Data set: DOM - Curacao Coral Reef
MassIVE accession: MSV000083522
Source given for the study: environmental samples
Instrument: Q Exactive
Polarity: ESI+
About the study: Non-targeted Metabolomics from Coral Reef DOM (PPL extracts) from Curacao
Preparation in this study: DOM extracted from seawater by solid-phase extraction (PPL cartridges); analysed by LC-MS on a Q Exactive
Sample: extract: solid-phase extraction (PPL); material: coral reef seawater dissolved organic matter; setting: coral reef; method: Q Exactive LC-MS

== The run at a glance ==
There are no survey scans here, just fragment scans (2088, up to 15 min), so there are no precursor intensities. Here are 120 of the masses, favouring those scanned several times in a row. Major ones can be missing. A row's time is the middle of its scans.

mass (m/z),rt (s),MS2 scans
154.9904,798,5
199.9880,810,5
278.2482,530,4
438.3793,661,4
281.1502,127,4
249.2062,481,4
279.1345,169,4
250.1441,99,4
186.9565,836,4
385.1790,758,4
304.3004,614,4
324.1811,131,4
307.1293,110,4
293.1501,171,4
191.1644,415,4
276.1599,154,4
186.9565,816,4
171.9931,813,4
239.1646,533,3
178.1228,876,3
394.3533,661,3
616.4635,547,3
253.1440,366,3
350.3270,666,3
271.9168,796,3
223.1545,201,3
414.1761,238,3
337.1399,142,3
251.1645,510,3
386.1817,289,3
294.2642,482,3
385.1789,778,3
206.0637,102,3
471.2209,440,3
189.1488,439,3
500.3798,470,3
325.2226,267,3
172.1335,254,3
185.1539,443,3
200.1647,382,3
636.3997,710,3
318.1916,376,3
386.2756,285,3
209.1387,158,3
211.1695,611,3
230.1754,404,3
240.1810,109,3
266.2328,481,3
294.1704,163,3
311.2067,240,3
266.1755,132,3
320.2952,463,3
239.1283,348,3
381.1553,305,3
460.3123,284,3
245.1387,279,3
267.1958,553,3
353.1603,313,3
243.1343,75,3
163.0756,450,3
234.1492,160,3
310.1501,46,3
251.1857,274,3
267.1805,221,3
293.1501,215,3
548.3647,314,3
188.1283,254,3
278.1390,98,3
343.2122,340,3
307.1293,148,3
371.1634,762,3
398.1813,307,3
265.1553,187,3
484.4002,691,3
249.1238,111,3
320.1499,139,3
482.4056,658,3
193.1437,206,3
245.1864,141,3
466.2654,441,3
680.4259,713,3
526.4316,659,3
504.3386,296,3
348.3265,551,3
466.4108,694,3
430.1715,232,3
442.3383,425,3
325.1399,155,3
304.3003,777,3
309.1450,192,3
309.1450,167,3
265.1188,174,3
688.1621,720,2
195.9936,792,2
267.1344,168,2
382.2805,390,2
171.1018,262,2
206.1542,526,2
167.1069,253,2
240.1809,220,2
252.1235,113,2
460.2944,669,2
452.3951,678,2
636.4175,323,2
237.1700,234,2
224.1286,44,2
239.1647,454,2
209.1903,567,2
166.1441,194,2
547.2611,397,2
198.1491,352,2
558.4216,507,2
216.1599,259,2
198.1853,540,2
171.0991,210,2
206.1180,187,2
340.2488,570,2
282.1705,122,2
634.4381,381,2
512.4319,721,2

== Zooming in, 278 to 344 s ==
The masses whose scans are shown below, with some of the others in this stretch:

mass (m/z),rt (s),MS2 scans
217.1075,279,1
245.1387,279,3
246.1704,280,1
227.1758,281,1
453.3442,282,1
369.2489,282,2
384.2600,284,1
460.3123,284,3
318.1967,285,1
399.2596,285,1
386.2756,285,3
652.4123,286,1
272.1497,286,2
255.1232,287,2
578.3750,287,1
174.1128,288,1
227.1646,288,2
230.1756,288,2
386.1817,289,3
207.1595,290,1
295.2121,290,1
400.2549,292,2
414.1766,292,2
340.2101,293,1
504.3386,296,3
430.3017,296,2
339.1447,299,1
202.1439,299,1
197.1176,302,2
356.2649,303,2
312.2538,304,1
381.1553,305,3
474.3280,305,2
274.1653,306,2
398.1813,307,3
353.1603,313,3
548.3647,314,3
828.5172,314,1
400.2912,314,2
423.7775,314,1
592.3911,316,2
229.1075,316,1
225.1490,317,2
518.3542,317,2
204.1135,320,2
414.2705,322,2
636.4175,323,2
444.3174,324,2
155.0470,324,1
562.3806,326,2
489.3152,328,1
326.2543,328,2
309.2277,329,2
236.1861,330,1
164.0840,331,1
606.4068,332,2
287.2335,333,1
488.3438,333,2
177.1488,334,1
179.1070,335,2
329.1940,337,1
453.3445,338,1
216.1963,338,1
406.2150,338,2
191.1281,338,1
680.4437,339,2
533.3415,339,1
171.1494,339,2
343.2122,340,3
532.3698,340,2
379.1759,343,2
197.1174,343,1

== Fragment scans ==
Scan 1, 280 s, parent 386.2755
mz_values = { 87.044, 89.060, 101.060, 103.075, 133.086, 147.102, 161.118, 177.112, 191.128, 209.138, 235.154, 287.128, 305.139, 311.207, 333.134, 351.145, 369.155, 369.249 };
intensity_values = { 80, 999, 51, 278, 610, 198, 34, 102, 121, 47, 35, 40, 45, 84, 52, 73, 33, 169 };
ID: Ion C17H40NO8+, likely [M+NH4]+ of C17H36O8; structure open. Class: Organooxygen compounds.
Peak formulas, by exact mass: 369.249: C17H37O8+ (NH3 lost); 311.207: C14H31O7+ (C3H9NO lost); 209.138: C9H21O5+ (C8H19NO3 lost); 191.128: C9H19O4+; 177.112: C8H17O4+; 147.102: C7H15O3+; 133.086: C6H13O3+; 103.075: C5H11O2+; 101.060: C5H9O2+; 89.060: C4H9O2+; 87.044: C4H7O2+

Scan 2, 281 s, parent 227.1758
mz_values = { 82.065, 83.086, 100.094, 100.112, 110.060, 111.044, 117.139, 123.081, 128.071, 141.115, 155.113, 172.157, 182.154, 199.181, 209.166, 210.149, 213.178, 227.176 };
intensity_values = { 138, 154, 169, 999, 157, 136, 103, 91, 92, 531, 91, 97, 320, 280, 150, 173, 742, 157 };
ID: [M+H]+ of C12H22N2O2; best candidate, uncertain: 1,8-diazacyclotetradecane-2,7-dione, O=C1CCCCC(=O)NCCCCCCN1.
Candidates for C12H22N2O2 [M+H]+, with the chance of each: 1,8-diazacyclotetradecane-2,7-dione, O=C1CCCCC(=O)NCCCCCCN1: 0.55; something else: 0.45
Peak formulas, by exact mass: 227.176: C12H23N2O2+ precursor; 210.149: C12H20NO2+ (NH3 lost); 199.181: C11H23N2O+ (CO lost); 182.154: C11H20NO+ (CH3NO lost); 128.071: C6H10NO2+ (C6H13N lost); 123.081: C8H11O+ (C4H12N2O lost); 117.139: C6H17N2+ (C6H6O2 lost); 111.044: C6H7O2+ (C6H16N2 lost); 110.060: C6H8NO+ (C6H15NO lost); 100.112: C6H14N+ (C6H9NO2 lost); 83.086: C6H11+ (C6H12N2O2 lost); 82.065: C5H8N+ (C7H15NO2 lost)

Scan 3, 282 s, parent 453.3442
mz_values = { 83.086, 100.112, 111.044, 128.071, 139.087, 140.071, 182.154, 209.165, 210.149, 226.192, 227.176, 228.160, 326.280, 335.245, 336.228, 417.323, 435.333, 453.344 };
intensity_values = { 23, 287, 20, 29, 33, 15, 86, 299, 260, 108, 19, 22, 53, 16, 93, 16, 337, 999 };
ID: Appears at about the same time as scan 2, and together they fit one molecule, C12H22N2O2, as [M+H]+ there and [2M+H]+ here. That would make the ion C24H45N4O4+.
Peak formulas, by exact mass: 453.344: C24H45N4O4+ precursor; 435.333: C24H43N4O3+ (H2O lost); 417.323: C24H41N4O2+ (2 H2O lost); 336.228: C18H30N3O3+ (C6H15NO lost); 335.245: C18H31N4O2+ (C6H14O2 lost); 326.280: C18H36N3O2+ (C6H9NO2 lost); 228.160: C12H22NO3+; 227.176: C12H23N2O2+; 226.192: C12H24N3O+; 210.149: C12H20NO2+; 209.165: C12H21N2O+; 182.154: C11H20NO+; 140.071: C7H10NO2+; 139.087: C7H11N2O+; 128.071: C6H10NO2+; 111.044: C6H7O2+; 100.112: C6H14N+; 83.086: C6H11+

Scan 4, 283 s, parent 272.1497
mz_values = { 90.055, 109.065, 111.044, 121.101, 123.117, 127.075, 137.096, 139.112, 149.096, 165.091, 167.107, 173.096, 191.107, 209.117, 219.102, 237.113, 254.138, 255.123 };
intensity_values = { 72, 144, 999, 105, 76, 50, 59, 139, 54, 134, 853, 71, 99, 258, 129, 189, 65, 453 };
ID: The ion is C13H22NO5+.
Peak formulas, by exact mass: 255.123: C13H19O5+ (NH3 lost); 254.138: C13H20NO4+ (H2O lost); 237.113: C13H17O4+ (H2O + NH3 lost); 219.102: C13H15O3+ (2 H2O + NH3 lost); 209.117: C12H17O3+ (CH5NO2 lost); 191.107: C12H15O2+; 173.096: C12H13O+; 167.107: C10H15O2+ (C3H7NO3 lost); 165.091: C10H13O2+ (C3H9NO3 lost); 149.096: C10H13O+ (C3H9NO4 lost); 139.112: C9H15O+ (C4H7NO4 lost); 137.096: C9H13O+ (C4H9NO4 lost); 127.075: C7H11O2+ (C6H11NO3 lost); 123.117: C9H15+ (C4H7NO5 lost); 121.101: C9H13+ (C4H9NO5 lost); 111.044: C6H7O2+ (C7H15NO3 lost); 109.065: C7H9O+ (C6H13NO4 lost)

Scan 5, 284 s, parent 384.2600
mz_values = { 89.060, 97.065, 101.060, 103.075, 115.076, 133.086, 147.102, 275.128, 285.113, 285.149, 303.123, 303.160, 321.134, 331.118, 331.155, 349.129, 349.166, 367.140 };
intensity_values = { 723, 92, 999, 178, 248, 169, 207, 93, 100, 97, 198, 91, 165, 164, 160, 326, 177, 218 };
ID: Ion C17H38NO8+, likely [M+NH4]+ of C17H34O8; structure open.
Peak formulas, by exact mass: 147.102: C7H15O3+; 133.086: C6H13O3+; 115.076: C6H11O2+; 103.075: C5H11O2+; 101.060: C5H9O2+; 97.065: C6H9O+; 89.060: C4H9O2+

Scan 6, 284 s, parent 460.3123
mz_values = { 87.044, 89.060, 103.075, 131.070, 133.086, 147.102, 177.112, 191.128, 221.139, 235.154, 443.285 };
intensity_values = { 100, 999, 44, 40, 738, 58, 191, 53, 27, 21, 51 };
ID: Ion C20H46NO10+, likely [M+NH4]+ of C20H42O10; structure open. Class: Organooxygen compounds.
Peak formulas, by exact mass: 443.285: C20H43O10+ (NH3 lost); 191.128: C9H19O4+; 177.112: C8H17O4+; 147.102: C7H15O3+; 133.086: C6H13O3+; 131.070: C6H11O3+; 103.075: C5H11O2+; 89.060: C4H9O2+; 87.044: C4H7O2+

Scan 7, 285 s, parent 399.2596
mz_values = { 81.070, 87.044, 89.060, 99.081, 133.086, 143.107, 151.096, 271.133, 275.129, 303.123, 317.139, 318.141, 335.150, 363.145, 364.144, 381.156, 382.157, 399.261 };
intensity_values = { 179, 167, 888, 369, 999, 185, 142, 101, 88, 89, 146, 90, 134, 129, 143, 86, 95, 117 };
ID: Ion C18H39O9+, likely [M+H]+ of C18H38O9; structure open.
Peak formulas, by exact mass: 399.261: C18H39O9+ precursor; 151.096: C6H15O4+; 143.107: C8H15O2+; 133.086: C6H13O3+; 99.081: C6H11O+; 89.060: C4H9O2+; 87.044: C4H7O2+; 81.070: C6H9+

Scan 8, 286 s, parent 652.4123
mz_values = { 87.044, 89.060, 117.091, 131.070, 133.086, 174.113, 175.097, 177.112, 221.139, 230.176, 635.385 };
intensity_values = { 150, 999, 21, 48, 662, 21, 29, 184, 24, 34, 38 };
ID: C28H58O15, [M+NH4]+: HO-PEG14-OH or an isomer (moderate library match). OCCOCCOCCOCCOCCOCCOCCOCCOCCOCCOCCOCCOCCOCCO.
Peak formulas, by exact mass: 635.385: C28H59O15+ (NH3 lost); 221.139: C10H21O5+; 177.112: C8H17O4+; 175.097: C8H15O4+; 133.086: C6H13O3+; 131.070: C6H11O3+; 117.091: C6H13O2+; 89.060: C4H9O2+; 87.044: C4H7O2+

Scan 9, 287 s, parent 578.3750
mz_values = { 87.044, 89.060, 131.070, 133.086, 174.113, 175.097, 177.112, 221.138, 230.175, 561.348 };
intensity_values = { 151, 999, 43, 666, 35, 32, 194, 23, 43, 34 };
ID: Ion C25H56NO13+, likely [M+NH4]+ of C25H52O13; structure open. Class: Organooxygen compounds.
Peak formulas, by exact mass: 230.175: C12H24NO3+; 177.112: C8H17O4+; 133.086: C6H13O3+; 131.070: C6H11O3+; 89.060: C4H9O2+; 87.044: C4H7O2+

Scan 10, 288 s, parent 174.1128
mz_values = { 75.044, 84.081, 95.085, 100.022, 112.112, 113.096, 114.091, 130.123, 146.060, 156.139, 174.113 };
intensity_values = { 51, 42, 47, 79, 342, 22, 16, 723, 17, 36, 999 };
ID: The ion is C8H16NO3+. May be an in-source fragment.
Peak formulas, by exact mass: 174.113: C8H16NO3+ precursor; 130.123: C7H16NO+ (CO2 lost); 112.112: C7H14N+ (CH2O3 lost); 95.085: C7H11+ (CH5NO3 lost); 84.081: C5H10N+ (C3H6O3 lost); 75.044: C3H7O2+ (C5H9NO lost)

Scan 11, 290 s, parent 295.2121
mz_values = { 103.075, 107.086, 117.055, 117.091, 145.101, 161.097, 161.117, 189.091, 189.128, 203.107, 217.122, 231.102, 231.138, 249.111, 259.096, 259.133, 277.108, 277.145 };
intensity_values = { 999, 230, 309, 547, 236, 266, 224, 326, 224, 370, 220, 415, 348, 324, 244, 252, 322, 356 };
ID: Ion C14H31O6+, likely [M+H]+ of C14H30O6; structure open.

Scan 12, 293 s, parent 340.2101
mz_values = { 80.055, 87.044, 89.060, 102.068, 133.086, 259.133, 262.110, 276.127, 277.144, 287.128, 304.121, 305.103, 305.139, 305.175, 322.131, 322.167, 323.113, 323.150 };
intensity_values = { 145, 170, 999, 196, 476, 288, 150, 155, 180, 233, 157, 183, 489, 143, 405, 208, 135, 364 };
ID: By mass alone: 133.086 C6H13O3+, 89.060 C4H9O2+, 87.044 C4H7O2+.

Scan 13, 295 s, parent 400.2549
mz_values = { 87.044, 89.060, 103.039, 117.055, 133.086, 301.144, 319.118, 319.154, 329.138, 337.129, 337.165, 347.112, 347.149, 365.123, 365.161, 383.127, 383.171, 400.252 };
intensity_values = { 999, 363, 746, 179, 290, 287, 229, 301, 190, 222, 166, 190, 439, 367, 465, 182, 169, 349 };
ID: Ion C17H38NO9+, likely [M+NH4]+ of C17H34O9; structure open. Much of the strong signal is not assigned to this ion.

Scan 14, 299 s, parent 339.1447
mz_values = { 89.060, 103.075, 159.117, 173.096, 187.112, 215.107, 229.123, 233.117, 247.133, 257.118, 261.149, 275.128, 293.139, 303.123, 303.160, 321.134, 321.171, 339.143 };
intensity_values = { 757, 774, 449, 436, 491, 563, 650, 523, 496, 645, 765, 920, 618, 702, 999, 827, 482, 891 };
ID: Ion C17H23O7+, likely [M+H]+ of C17H22O7; structure open.
Peak formulas, by exact mass: 339.143: C17H23O7+ precursor; 321.134: C17H21O6+ (H2O lost); 303.123: C17H19O5+ (2 H2O lost); 293.139: C16H21O5+ (CH2O2 lost); 275.128: C16H19O4+ (CH2O2 + H2O lost); 261.149: C16H21O3+ (CH2O4 lost); 257.118: C16H17O3+; 247.133: C15H19O3+ (C2H4O4 lost); 233.117: C14H17O3+ (C3H6O4 lost); 229.123: C15H17O2+ (C2H6O5 lost); 215.107: C14H15O2+ (C3H8O5 lost); 187.112: C13H15O+ (C4H8O6 lost); 173.096: C12H13O+ (C5H10O6 lost); 159.117: C12H15+ (C5H8O7 lost); 103.075: C5H11O2+; 89.060: C4H9O2+

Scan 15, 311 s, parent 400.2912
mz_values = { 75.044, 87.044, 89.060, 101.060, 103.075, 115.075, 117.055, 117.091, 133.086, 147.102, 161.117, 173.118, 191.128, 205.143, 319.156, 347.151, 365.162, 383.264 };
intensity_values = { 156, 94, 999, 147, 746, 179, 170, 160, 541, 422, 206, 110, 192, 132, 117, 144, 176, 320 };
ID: Ion C18H42NO8+, likely [M+NH4]+ of C18H38O8; structure open. Class: Organooxygen compounds.
Peak formulas, by exact mass: 383.264: C18H39O8+ (NH3 lost); 205.143: C10H21O4+; 191.128: C9H19O4+; 173.118: C9H17O3+; 161.117: C8H17O3+; 147.102: C7H15O3+; 133.086: C6H13O3+; 117.091: C6H13O2+; 117.055: C5H9O3+; 115.075: C6H11O2+; 103.075: C5H11O2+; 101.060: C5H9O2+; 89.060: C4H9O2+; 87.044: C4H7O2+; 75.044: C3H7O2+

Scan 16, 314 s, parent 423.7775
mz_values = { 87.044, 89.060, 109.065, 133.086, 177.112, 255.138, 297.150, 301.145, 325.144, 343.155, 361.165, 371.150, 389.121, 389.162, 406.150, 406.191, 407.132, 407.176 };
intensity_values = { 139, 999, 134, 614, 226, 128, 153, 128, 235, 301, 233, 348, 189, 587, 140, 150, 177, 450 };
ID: By mass alone: 133.086 C6H13O3+, 109.065 C7H9O+, 89.060 C4H9O2+, 87.044 C4H7O2+.

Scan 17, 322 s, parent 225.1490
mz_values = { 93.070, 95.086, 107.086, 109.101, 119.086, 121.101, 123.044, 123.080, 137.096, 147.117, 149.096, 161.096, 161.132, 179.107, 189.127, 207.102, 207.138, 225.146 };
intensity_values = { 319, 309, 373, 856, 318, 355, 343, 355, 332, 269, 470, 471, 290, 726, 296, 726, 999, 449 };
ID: Ion C13H21O3+, likely [M+H]+ of C13H20O3; structure open.
Peak formulas, by exact mass: 225.146: C13H21O3+ precursor; 207.138: C13H19O2+ (H2O lost); 189.127: C13H17O+ (2 H2O lost); 179.107: C11H15O2+ (C2H6O lost); 161.132: C12H17+ (CH2O2 + H2O lost); 161.096: C11H13O+; 149.096: C10H13O+ (C3H8O2 lost); 147.117: C11H15+ (C2H6O3 lost); 137.096: C9H13O+ (C4H8O2 lost); 123.080: C8H11O+ (C5H10O2 lost); 123.044: C7H7O2+ (C6H14O lost); 121.101: C9H13+ (C4H8O3 lost); 119.086: C9H11+ (C4H10O3 lost); 109.101: C8H13+ (C5H8O3 lost); 107.086: C8H11+ (C5H10O3 lost); 95.086: C7H11+ (C6H10O3 lost); 93.070: C7H9+ (C6H12O3 lost)

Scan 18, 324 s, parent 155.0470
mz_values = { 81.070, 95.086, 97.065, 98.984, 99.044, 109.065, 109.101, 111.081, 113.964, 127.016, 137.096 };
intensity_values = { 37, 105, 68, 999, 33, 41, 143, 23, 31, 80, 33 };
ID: Best ion formula, uncertain: C4H12O4P+. May be an in-source fragment.
Peak formulas, by exact mass: 127.016: C2H8O4P+ (C2H4 lost); 98.984: H4O4P+ (C4H8 lost)

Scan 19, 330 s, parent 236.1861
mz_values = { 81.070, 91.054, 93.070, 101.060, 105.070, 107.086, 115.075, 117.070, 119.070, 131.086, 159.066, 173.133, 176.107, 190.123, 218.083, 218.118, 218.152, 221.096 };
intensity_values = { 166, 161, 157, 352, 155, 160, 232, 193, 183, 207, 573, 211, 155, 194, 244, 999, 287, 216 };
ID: Best ion formula, uncertain: C11H26NO4+. The call may need more than this one scan.

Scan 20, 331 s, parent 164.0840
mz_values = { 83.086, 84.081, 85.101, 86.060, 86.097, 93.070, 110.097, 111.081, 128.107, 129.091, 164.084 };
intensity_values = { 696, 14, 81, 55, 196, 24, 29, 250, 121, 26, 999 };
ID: Best ion formula, uncertain: C7H15ClNO+.
Candidates for C7H14ClNO [M+H]+, with the chance of each: 7-chloroheptanamide, NC(=O)CCCCCCCl: 0.23; something else: 0.77
Peak formulas, by exact mass: 164.084: C7H15ClNO+ precursor; 128.107: C7H14NO+ (HCl lost); 110.097: C7H12N+; 86.097: C5H12N+ (C2H3ClO lost); 86.060: C4H8NO+ (C3H7Cl lost); 85.101: C6H13+ (CH2ClNO lost); 83.086: C6H11+ (CH4ClNO lost)

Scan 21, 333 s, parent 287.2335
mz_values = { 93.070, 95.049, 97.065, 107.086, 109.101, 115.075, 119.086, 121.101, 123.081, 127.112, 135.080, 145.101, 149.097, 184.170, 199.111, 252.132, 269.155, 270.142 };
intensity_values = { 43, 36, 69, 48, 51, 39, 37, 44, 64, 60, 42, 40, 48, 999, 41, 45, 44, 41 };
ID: Tentatively carboxymethyl-dimethyl-[3-(octanoylamino)propyl]azanium, CCCCCCCC(=O)NCCC[N+](C)(C)CC(=O)[O-] or a related isomer (C15H30N2O3, [M+H]+). Class: Carboxylic acids and derivatives.
Candidates for C15H30N2O3 [M+H]+, with the chance of each: carboxymethyl-dimethyl-[3-(octanoylamino)propyl]azanium, CCCCCCCC(=O)NCCC[N+](C)(C)CC(=O)[O-]: 0.37; something else: 0.63
Peak formulas, by exact mass: 184.170: C11H22NO+ (C4H9NO2 lost); 149.097: C10H13O+; 145.101: C11H13+; 135.080: C9H11O+; 127.112: C8H15O+ (C7H16N2O2 lost); 123.081: C8H11O+; 121.101: C9H13+; 109.101: C8H13+ (C7H18N2O3 lost); 107.086: C8H11+; 97.065: C6H9O+ (C9H22N2O2 lost); 93.070: C7H9+

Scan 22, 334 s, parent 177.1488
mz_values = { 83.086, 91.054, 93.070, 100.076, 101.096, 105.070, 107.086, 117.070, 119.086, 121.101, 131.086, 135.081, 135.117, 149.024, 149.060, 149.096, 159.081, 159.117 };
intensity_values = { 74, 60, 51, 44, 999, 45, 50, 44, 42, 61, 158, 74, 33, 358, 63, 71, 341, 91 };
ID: Ion C9H21O3+, likely [M+H]+ of C9H20O3; structure open.
Peak formulas, by exact mass: 107.086: C8H11+; 101.096: C6H13O+ (C3H8O2 lost); 93.070: C7H9+; 83.086: C6H11+

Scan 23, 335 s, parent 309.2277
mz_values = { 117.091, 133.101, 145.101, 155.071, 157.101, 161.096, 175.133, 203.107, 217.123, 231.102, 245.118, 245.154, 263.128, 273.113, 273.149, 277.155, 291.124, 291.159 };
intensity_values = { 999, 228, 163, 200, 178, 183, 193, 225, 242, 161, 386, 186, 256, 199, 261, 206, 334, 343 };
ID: Ion C15H33O6+, likely [M+H]+ of C15H32O6; structure open.

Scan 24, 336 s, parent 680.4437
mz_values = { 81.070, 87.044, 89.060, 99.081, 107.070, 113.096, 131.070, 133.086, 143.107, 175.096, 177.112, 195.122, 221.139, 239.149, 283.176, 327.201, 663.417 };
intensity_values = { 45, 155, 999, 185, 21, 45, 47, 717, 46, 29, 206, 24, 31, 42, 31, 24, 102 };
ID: Ion C30H66NO15+, likely [M+NH4]+ of C30H62O15; structure open. Class: Organooxygen compounds.
Candidates for C30H62O15 [M+NH4]+, with the chance of each: CCOCCOCCOCCOCCOCCOCCOCCOCCOCCOCCOCCOCCOCCOCCO: 0.43; OCCOCCOCCOCCOCCOCCOCCCCOCCOCCOCCOCCOCCOCCOCCO: 0.17; something else: 0.40
Peak formulas, by exact mass: 663.417: C30H63O15+ (NH3 lost); 239.149: C10H23O6+; 177.112: C8H17O4+; 143.107: C8H15O2+; 133.086: C6H13O3+; 131.070: C6H11O3+; 113.096: C7H13O+; 99.081: C6H11O+; 89.060: C4H9O2+; 87.044: C4H7O2+; 81.070: C6H9+

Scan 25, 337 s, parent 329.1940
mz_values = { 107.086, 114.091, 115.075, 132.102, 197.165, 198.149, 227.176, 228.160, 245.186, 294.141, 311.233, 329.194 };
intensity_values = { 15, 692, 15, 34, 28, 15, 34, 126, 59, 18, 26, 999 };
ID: Best ion formula, uncertain: C15H30NaO6+. This ion alone may not settle the call.

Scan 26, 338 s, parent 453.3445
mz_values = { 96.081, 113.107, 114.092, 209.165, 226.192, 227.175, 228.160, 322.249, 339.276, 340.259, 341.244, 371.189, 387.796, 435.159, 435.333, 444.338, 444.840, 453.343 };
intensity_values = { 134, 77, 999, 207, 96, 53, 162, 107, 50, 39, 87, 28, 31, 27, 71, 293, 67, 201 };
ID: [M+H]+ of C24H44N4O4; best candidate, uncertain: O=C1CCCCCNC(=O)CCCCCNC(=O)CCCCCNC(=O)CCCCCN1.
Candidates for C24H44N4O4 [M+H]+, with the chance of each: O=C1CCCCCNC(=O)CCCCCNC(=O)CCCCCNC(=O)CCCCCN1: 0.55; something else: 0.45
Peak formulas, by exact mass: 453.343: C24H45N4O4+ precursor; 435.333: C24H43N4O3+ (H2O lost); 341.244: C18H33N2O4+ (C6H12N2 lost); 339.276: C18H35N4O2+ (C6H10O2 lost); 322.249: C18H32N3O2+ (C6H13NO2 lost); 228.160: C12H22NO3+; 227.175: C12H23N2O2+; 226.192: C12H24N3O+; 209.165: C12H21N2O+; 114.092: C6H12NO+; 113.107: C6H13N2+; 96.081: C6H10N+

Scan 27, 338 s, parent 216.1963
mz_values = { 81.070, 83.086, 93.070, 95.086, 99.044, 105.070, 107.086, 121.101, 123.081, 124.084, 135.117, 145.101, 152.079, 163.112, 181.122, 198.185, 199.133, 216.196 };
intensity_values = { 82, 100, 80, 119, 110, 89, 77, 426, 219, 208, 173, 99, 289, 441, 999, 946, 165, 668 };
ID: Ion C12H26NO2+, likely [M+H]+ of C12H25NO2; structure open.

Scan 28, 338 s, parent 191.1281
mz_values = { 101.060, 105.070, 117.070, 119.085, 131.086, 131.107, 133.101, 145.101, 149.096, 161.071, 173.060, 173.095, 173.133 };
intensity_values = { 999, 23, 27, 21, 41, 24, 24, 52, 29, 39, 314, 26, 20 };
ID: Ion C9H19O4+, likely [M+H]+ of C9H18O4; structure open.
Candidates for C9H18O4 [M+H]+, with the chance of each: 1-(1-methoxypropan-2-yloxy)propan-2-yl acetate, COCC(C)OCC(C)OC(C)=O: 0.11; something else: 0.89
Peak formulas, by exact mass: 101.060: C5H9O2+ (C4H10O2 lost)

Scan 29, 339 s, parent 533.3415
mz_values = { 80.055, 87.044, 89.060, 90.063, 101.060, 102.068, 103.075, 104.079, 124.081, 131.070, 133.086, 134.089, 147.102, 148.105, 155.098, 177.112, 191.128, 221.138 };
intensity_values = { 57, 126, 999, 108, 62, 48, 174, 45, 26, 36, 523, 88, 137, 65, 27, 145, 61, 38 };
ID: By mass alone: 147.102 C7H15O3+, 133.086 C6H13O3+, 103.075 C5H11O2+, 101.060 C5H9O2+, 89.060 C4H9O2+, 87.044 C4H7O2+.

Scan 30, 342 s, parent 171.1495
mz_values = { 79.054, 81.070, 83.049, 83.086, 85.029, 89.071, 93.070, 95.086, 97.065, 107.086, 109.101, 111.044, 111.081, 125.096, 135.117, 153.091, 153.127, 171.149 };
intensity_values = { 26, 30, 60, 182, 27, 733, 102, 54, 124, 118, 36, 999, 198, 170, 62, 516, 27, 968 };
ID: Ion C9H19N2O+, likely [M+H]+ of C9H18N2O; structure open.
Candidates for C9H18N2O [M+H]+, with the chance of each: 3-Cyclohexyl-1,1-dimethylurea, CN(C)C(=O)NC1CCCCC1: 0.23; 1-Cyclohexyl-3-ethylurea, CCNC(=O)NC1CCCCC1: 0.05; something else: 0.72
Peak formulas, by exact mass: 171.149: C9H19N2O+ precursor; 125.096: C8H13O+ (CH6N2 lost); 111.081: C7H11O+ (C2H8N2 lost); 107.086: C8H11+; 97.065: C6H9O+ (C3H10N2 lost); 95.086: C7H11+ (C2H8N2O lost); 93.070: C7H9+; 89.071: C3H9N2O+ (C6H10 lost); 83.086: C6H11+ (C3H8N2O lost); 83.049: C5H7O+ (C4H12N2 lost)

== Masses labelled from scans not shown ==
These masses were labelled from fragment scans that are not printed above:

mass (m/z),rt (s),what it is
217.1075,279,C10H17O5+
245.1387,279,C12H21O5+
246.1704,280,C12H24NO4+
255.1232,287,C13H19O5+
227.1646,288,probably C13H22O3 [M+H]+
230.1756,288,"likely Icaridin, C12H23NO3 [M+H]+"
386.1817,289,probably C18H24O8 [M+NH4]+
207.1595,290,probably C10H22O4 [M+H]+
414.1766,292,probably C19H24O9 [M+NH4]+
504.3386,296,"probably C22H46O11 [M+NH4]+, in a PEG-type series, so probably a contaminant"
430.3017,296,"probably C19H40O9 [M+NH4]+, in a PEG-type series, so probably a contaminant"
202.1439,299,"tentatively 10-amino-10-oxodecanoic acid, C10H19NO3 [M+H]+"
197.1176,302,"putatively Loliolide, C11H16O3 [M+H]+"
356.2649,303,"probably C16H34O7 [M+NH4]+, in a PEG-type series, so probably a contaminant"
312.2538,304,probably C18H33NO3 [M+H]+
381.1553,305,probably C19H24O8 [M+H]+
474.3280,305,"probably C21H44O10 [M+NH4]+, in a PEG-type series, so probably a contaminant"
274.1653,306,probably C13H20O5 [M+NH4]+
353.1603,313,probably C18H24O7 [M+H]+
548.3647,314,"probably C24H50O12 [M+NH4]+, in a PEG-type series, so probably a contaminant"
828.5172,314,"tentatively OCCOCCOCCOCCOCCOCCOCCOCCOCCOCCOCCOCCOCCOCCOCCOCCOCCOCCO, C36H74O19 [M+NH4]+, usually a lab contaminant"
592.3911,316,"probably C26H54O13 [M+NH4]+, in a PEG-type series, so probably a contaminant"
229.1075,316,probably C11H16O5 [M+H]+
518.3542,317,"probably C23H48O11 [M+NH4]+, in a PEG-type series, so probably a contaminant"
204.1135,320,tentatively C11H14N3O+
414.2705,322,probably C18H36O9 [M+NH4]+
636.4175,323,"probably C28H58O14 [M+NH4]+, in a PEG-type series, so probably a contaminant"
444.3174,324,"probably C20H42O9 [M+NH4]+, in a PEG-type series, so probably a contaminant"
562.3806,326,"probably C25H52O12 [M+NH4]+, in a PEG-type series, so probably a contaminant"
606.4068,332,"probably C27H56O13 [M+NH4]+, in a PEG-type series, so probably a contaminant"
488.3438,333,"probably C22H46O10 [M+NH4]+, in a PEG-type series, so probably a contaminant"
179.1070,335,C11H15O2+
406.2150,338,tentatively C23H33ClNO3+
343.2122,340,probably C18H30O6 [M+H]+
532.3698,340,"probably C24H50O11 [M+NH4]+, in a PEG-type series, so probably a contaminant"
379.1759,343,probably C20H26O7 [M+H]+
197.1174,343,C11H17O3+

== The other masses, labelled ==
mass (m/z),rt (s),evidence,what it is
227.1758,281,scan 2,"tentatively 1,8-diazacyclotetradecane-2,7-dione, C12H22N2O2 [M+H]+, usually a lab contaminant"
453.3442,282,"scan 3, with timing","probably [2M+H]+ of the molecule that gives 227.1758 (tentatively 1,8-diazacyclotetradecane-2,7-dione), usually a lab contaminant"
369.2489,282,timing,"probably [M+H]+ of the molecule that gives 386.2756 (C17H36O8), in a PEG-type series, so probably a contaminant"
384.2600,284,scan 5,probably C17H34O8 [M+NH4]+
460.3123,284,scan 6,"probably C20H42O10 [M+NH4]+, in a PEG-type series, so probably a contaminant"
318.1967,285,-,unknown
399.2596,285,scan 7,"probably C18H38O9 [M+H]+, in a PEG-type series, so probably a contaminant"
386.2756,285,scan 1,"probably C17H36O8 [M+NH4]+, in a PEG-type series, so probably a contaminant"
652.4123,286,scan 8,"tentatively HO-PEG14-OH or an isomer, C28H58O15 [M+NH4]+, usually a lab contaminant"
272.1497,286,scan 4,C13H22NO5+
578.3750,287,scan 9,"probably C25H52O13 [M+NH4]+, in a PEG-type series, so probably a contaminant"
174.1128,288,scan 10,C8H16NO3+
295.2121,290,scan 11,probably C14H30O6 [M+H]+
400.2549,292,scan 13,probably C17H34O9 [M+NH4]+ (the spectrum may be mixed)
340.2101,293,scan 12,unknown
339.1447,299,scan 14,probably C17H22O7 [M+H]+
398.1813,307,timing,probably [M+NH4]+ of the molecule that gives 381.1553 (C19H24O8)
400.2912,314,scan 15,"probably C18H38O8 [M+NH4]+, in a PEG-type series, so probably a contaminant"
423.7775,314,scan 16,unknown
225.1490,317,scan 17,probably C13H20O3 [M+H]+
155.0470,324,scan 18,tentatively C4H12O4P+
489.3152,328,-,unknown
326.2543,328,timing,probably [M+NH4]+ of the molecule that gives 309.2277 (C15H32O6)
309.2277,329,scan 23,probably C15H32O6 [M+H]+
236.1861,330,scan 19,tentatively C11H26NO4+
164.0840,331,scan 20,tentatively C7H15ClNO+
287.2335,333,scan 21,"tentatively carboxymethyl-dimethyl-[3-(octanoylamino)propyl]azanium or an isomer, C15H30N2O3 [M+H]+, usually a lab contaminant"
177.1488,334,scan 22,probably C9H20O3 [M+H]+
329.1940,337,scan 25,tentatively C15H30NaO6+
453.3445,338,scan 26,"tentatively O=C1CCCCCNC(=O)CCCCCNC(=O)CCCCCNC(=O)CCCCCN1, C24H44N4O4 [M+H]+, usually a lab contaminant"
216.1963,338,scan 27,probably C12H25NO2 [M+H]+
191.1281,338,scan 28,probably C9H18O4 [M+H]+
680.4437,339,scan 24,"probably C30H62O15 [M+NH4]+, in a PEG-type series, so probably a contaminant"
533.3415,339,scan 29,unknown
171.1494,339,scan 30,probably C9H18N2O [M+H]+

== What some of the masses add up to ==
- At 281 s, 2 masses probably come from one molecule, tentatively 1,8-diazacyclotetradecane-2,7-dione (C12H22N2O2), usually a lab contaminant: 227.1758 [M+H]+ and 453.3442 [2M+H]+.
- At 285 s, 2 masses probably come from one molecule, C17H36O8, in a PEG-type series, so probably a contaminant: 386.2756 [M+NH4]+ and 369.2489 [M+H]+.
- At 305 s, 2 masses probably come from one molecule, C19H24O8: 381.1553 [M+H]+ and 398.1813 [M+NH4]+.
- At 329 s, 2 masses probably come from one molecule, C15H32O6: 309.2277 [M+H]+ and 326.2543 [M+NH4]+.